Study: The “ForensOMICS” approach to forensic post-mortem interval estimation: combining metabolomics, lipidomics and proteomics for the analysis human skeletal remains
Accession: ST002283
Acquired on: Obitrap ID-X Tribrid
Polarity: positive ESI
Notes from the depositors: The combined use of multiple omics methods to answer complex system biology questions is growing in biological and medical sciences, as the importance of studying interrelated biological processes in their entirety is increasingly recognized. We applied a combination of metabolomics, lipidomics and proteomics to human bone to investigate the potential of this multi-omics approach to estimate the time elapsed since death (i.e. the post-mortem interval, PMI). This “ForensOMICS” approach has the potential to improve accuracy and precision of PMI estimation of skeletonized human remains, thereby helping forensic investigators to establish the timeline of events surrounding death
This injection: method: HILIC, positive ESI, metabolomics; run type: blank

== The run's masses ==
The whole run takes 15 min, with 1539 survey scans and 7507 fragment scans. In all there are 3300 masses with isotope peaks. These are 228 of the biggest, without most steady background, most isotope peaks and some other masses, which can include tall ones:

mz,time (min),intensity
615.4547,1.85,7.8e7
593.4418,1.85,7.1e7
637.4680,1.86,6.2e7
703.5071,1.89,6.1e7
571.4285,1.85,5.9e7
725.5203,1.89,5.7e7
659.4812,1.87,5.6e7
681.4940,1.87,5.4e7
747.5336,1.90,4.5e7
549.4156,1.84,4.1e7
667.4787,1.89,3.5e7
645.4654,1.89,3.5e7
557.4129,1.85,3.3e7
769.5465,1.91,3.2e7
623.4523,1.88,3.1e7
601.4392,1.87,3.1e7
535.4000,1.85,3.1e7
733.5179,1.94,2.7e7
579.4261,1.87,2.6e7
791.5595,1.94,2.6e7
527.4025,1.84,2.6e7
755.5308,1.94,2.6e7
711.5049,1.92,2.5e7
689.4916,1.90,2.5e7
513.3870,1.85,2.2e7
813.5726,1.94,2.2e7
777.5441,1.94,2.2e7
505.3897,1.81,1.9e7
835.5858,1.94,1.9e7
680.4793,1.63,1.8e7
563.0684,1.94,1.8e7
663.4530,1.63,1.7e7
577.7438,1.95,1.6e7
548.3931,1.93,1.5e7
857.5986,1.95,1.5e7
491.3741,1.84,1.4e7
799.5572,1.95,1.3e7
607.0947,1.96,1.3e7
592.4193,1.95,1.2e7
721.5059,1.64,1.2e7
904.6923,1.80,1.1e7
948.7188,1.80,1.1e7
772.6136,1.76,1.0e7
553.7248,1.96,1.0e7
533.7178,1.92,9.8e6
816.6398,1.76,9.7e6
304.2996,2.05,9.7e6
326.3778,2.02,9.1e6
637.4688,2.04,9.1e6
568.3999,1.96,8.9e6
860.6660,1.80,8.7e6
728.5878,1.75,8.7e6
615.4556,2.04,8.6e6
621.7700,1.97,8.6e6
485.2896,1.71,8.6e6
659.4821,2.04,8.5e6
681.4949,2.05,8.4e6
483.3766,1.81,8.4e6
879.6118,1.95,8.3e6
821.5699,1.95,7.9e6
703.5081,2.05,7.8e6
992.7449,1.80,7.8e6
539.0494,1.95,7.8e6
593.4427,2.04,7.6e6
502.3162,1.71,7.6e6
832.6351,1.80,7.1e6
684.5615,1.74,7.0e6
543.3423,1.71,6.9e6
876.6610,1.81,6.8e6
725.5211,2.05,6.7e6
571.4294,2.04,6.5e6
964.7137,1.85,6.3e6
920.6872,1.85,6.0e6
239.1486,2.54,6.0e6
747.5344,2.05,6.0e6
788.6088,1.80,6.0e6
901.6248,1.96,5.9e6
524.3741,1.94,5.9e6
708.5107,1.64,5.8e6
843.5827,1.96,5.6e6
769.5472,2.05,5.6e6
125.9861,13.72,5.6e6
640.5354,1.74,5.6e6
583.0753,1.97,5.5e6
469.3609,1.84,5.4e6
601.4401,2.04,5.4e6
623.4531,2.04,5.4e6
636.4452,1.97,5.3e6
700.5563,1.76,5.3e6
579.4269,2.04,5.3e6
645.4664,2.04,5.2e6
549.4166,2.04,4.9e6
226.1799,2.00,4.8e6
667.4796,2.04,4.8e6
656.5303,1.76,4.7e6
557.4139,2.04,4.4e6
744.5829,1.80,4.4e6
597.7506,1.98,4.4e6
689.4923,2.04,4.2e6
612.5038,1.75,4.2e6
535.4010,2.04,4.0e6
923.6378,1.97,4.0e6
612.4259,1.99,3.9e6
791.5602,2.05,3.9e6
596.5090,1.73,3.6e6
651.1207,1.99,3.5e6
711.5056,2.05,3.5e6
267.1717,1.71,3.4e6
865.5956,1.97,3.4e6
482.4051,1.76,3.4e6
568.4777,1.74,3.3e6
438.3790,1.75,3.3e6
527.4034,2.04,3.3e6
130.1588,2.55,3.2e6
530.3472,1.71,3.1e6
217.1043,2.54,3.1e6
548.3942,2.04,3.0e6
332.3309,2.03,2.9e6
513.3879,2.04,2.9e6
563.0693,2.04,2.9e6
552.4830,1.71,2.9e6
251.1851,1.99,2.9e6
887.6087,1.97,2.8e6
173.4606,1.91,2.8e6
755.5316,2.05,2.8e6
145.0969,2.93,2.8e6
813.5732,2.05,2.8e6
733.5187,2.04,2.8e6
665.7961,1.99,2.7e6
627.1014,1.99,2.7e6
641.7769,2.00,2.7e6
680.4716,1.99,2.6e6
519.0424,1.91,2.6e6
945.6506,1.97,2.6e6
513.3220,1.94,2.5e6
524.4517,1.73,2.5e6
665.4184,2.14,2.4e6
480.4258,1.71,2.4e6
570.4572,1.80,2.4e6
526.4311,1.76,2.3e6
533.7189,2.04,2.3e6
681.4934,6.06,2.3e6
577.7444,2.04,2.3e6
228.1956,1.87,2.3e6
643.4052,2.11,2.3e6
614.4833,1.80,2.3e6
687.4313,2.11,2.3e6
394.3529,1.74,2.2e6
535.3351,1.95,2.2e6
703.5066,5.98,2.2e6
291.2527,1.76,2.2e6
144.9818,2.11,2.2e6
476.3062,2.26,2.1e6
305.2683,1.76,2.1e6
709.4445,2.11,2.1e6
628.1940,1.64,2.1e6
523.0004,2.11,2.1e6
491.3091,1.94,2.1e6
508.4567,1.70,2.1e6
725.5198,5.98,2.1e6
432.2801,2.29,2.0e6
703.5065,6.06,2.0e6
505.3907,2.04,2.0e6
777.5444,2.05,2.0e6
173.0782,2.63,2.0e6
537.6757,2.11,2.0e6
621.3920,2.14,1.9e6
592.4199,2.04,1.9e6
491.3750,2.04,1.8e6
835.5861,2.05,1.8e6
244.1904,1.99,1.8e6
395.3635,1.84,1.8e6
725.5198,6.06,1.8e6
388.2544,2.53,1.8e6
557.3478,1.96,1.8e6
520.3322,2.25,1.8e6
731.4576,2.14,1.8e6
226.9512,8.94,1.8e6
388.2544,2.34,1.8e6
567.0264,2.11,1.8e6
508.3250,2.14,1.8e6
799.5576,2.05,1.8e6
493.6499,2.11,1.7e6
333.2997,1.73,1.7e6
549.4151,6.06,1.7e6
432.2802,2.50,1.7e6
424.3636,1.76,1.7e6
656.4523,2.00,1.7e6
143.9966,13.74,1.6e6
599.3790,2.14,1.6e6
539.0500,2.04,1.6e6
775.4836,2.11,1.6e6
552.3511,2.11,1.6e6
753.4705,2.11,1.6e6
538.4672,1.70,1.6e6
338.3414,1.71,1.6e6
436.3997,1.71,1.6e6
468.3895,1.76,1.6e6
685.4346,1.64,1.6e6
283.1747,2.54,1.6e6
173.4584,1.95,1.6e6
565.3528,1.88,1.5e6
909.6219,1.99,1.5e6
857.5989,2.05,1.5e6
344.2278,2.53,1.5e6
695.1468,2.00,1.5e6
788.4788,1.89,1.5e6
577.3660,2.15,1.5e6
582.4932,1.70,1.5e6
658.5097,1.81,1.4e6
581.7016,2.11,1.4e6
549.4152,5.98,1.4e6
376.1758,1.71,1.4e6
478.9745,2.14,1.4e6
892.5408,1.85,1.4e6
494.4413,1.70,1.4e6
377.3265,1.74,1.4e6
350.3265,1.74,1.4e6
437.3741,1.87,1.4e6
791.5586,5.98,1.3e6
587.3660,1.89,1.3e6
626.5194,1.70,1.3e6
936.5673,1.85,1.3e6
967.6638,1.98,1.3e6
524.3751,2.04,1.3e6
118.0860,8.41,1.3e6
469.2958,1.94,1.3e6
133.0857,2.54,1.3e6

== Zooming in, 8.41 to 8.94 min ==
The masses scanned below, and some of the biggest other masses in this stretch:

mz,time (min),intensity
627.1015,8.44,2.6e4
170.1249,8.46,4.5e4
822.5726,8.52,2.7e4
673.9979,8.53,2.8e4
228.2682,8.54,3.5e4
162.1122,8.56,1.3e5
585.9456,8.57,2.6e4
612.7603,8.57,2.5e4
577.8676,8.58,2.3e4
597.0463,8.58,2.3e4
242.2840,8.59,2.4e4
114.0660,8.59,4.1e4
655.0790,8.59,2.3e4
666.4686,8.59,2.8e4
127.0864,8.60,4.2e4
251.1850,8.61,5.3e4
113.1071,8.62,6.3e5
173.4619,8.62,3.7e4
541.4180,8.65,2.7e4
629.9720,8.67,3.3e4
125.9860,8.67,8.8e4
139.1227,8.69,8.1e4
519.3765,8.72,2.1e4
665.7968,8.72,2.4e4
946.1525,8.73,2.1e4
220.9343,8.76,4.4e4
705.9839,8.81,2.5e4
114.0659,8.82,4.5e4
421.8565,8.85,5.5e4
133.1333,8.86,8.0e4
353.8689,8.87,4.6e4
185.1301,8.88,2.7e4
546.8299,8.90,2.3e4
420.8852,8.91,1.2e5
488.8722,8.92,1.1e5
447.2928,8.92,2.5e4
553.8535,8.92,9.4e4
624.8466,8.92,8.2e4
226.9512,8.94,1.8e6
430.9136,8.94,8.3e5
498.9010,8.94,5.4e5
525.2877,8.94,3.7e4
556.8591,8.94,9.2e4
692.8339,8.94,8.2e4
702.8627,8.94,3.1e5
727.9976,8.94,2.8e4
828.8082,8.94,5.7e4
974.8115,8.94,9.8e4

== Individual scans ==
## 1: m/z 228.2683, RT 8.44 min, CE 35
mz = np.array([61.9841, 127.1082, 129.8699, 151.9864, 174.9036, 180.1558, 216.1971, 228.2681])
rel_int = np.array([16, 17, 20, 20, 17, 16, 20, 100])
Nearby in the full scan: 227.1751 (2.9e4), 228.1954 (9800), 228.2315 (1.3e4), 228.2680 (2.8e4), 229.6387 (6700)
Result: Best ion formula, uncertain: C15H34N+. This scan alone may not settle the call.

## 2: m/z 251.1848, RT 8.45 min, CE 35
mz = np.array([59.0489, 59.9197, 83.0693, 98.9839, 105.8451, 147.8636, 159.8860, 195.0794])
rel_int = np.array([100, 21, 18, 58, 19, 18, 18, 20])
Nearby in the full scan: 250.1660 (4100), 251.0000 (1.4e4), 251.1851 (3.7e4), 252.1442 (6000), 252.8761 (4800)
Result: Ion formula C12H27O5+; adduct and structure open. This scan alone may not settle the call. Much of the strong signal is not assigned to this ion.

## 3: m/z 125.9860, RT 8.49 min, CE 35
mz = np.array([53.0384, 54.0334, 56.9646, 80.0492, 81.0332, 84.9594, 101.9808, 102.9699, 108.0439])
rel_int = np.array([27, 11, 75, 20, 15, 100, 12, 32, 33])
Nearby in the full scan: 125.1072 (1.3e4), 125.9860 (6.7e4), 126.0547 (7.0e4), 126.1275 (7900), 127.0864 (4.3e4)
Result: Probably not a sample metabolite as such: calcium adduct ion, CaC3H4NO2+. Estimated probability 0.65. The spectrum may be mixed.

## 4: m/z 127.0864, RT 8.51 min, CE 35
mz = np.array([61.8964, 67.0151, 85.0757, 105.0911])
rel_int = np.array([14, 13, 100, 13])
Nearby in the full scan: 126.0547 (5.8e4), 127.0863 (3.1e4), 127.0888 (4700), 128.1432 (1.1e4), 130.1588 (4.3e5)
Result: C6H11N2O+; most likely C6H10N2O as [M+H]+. No structure assigned. Estimated probability 0.79.
Peak formulas, by exact mass:
- 85.0757 C4H9N2+ (C2H2O lost)

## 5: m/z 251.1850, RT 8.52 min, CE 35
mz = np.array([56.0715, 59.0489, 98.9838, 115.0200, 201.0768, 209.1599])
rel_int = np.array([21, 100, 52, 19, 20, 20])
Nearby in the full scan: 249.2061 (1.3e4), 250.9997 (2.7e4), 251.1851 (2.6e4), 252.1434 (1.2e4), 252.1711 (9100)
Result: Ion formula C12H27O5+; adduct and structure open. This scan alone may not settle the call. Much of the strong signal is not assigned to this ion. The spectrum may be mixed.

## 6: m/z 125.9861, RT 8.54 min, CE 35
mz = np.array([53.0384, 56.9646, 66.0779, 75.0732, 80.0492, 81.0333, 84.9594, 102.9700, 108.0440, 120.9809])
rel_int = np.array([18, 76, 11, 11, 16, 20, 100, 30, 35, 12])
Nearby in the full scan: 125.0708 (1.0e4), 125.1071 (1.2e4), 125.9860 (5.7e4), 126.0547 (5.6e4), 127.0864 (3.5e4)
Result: Probably not a sample metabolite as such: calcium adduct ion, CaC3H4NO2+. Estimated probability 0.65. The spectrum may be mixed.

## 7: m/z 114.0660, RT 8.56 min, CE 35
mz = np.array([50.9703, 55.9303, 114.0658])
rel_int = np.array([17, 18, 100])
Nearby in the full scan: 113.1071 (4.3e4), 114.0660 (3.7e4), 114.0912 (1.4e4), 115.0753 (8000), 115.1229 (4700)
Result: Best ion formula, uncertain: C4H8N3O+. This scan alone may not settle the call.

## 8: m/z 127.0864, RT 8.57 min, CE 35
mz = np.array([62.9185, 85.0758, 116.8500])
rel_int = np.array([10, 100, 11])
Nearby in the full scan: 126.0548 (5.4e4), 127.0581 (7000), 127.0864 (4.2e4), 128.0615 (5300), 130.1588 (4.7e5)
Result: C6H11N2O+; most likely C6H10N2O as [M+H]+. No structure assigned. Estimated probability 0.80.
Peak formulas, by exact mass:
- 85.0758 C4H9N2+ (C2H2O lost)

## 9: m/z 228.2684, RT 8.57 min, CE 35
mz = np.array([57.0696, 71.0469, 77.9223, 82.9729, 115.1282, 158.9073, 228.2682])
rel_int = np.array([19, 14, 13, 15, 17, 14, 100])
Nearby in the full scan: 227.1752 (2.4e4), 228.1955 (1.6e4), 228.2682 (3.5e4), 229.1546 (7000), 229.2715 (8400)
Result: Best ion formula, uncertain: C15H34N+.

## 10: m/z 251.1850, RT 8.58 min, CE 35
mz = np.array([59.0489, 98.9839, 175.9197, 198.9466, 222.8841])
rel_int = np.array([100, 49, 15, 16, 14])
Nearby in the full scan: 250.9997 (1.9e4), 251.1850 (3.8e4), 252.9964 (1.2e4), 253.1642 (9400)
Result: Best ion formula, uncertain: C12H27O5+. This scan alone may not settle the call. Estimated probability 0.82.
Peak formulas, by exact mass:
- 59.0489 C3H7O+
Chance of each structure for C12H26O5 [M+H]+:
- Tetrapropylene glycol, CC(O)COC(C)COC(C)COC(C)CO (29%)
- CC(O)COC(C)COCC(C)OCC(C)O (3%)
- something else (68%)

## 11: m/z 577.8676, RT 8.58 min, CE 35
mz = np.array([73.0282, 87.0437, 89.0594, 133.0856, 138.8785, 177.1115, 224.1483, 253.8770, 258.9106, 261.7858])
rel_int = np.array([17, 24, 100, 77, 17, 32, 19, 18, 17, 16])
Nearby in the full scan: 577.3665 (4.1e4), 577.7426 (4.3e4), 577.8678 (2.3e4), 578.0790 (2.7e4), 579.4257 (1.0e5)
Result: No confident match or formula. The spectrum may be mixed.

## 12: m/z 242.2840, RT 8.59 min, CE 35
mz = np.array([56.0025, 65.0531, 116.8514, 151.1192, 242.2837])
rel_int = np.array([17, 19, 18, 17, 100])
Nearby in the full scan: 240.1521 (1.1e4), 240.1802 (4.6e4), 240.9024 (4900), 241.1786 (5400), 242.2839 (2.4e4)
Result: Best ion formula, uncertain: C16H36N+.

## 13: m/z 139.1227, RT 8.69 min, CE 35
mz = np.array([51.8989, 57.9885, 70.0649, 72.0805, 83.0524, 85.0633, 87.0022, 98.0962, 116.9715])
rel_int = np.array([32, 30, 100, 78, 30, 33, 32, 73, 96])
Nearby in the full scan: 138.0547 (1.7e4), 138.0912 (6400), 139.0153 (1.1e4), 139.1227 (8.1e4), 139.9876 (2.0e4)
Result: Best ion formula, uncertain: C8H15N2+. Much of the strong signal is not assigned to this ion.

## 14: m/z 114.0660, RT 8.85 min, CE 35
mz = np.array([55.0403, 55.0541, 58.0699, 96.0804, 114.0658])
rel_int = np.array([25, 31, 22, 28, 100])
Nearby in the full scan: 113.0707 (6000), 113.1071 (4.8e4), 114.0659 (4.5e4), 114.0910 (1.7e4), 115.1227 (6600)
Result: Best ion formula, uncertain: C4H8N3O+.

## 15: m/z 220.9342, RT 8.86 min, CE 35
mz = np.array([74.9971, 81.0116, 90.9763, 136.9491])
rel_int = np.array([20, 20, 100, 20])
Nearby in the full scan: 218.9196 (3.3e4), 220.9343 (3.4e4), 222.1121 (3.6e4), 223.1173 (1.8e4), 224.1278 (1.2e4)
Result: Reads as inorganic or metal-containing ion. Estimated probability 0.65.

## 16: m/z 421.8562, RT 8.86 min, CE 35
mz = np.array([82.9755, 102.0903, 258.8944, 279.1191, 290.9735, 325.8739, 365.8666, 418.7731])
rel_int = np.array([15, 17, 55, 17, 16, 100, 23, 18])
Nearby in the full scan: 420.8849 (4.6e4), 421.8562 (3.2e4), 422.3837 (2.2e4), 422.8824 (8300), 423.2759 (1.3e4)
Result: Reads as inorganic or metal-containing ion. Estimated probability 0.65.

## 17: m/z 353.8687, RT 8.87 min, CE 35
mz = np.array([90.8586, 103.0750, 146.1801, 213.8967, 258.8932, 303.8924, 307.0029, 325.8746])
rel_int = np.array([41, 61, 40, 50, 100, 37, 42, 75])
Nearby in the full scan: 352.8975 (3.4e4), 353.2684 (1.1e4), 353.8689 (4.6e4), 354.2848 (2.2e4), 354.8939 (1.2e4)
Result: Reads as inorganic or metal-containing ion. Estimated probability 0.65.

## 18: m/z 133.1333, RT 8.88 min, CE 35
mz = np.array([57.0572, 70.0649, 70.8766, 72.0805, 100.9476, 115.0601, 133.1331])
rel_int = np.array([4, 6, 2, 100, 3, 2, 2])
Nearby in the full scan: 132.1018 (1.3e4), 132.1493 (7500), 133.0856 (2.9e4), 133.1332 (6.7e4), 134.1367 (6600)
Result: C6H17N2O+; most likely C6H16N2O as [M+H]+. No structure assigned. Estimated probability 0.87.
Peak formulas, by exact mass:
- 133.1331 C6H17N2O+ (precursor)
- 72.0805 C4H10N+ (C2H7NO lost)
- 70.0649 C4H8N+
Chance of each structure for C6H16N2O [M+H]+:
- 2-(dimethylamino)-N,N-dimethylethanamine oxide, CN(C)CC[N+](C)(C)[O-] (in silico) (6%)
- 2-[2-(dimethylamino)ethoxy]ethanamine, CN(C)CCOCCN (5%)
- something else (89%)

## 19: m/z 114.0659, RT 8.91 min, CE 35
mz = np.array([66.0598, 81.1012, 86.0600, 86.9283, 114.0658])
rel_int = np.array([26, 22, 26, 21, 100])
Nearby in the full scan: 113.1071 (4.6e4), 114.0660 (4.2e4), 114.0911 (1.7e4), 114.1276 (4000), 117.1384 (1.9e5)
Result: Best ion formula, uncertain: C4H8N3O+. This scan alone may not settle the call.

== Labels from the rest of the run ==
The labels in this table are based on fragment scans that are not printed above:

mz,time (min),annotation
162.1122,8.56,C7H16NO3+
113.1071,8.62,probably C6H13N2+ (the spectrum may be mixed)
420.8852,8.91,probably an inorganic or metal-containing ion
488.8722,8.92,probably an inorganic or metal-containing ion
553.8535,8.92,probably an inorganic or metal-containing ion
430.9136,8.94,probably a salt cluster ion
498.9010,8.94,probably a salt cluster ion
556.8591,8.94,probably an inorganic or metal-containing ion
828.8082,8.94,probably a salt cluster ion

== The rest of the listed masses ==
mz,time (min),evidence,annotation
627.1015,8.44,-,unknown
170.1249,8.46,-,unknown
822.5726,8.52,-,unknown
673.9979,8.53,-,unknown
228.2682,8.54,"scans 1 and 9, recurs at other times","tentatively C15H34N+ (perhaps background, or a peak's tail)"
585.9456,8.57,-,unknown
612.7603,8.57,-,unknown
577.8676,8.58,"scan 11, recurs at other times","unknown (perhaps background, or a peak's tail)"
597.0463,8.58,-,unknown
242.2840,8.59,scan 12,tentatively C16H36N+
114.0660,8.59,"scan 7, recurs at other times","tentatively C4H8N3O+ (perhaps background, or a peak's tail)"
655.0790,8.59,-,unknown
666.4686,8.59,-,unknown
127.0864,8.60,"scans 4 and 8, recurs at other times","probably C6H10N2O [M+H]+ (perhaps background, or a peak's tail)"
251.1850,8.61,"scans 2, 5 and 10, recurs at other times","probably C12H27O5+ (the spectrum may be mixed) (perhaps background, or a peak's tail)"
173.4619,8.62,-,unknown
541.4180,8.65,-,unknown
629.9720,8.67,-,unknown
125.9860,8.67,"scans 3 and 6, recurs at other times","probably a calcium adduct ion (perhaps background, or a peak's tail)"
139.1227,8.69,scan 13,tentatively C8H15N2+ (the spectrum may be mixed)
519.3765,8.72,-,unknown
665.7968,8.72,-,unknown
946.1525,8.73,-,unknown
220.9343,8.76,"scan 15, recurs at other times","probably an inorganic or metal-containing ion (perhaps background, or a peak's tail)"
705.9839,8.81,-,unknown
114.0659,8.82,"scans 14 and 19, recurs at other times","tentatively C4H8N3O+ (perhaps background, or a peak's tail)"
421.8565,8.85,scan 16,probably an inorganic or metal-containing ion
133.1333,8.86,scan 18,probably C6H16N2O [M+H]+
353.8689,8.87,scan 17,probably an inorganic or metal-containing ion
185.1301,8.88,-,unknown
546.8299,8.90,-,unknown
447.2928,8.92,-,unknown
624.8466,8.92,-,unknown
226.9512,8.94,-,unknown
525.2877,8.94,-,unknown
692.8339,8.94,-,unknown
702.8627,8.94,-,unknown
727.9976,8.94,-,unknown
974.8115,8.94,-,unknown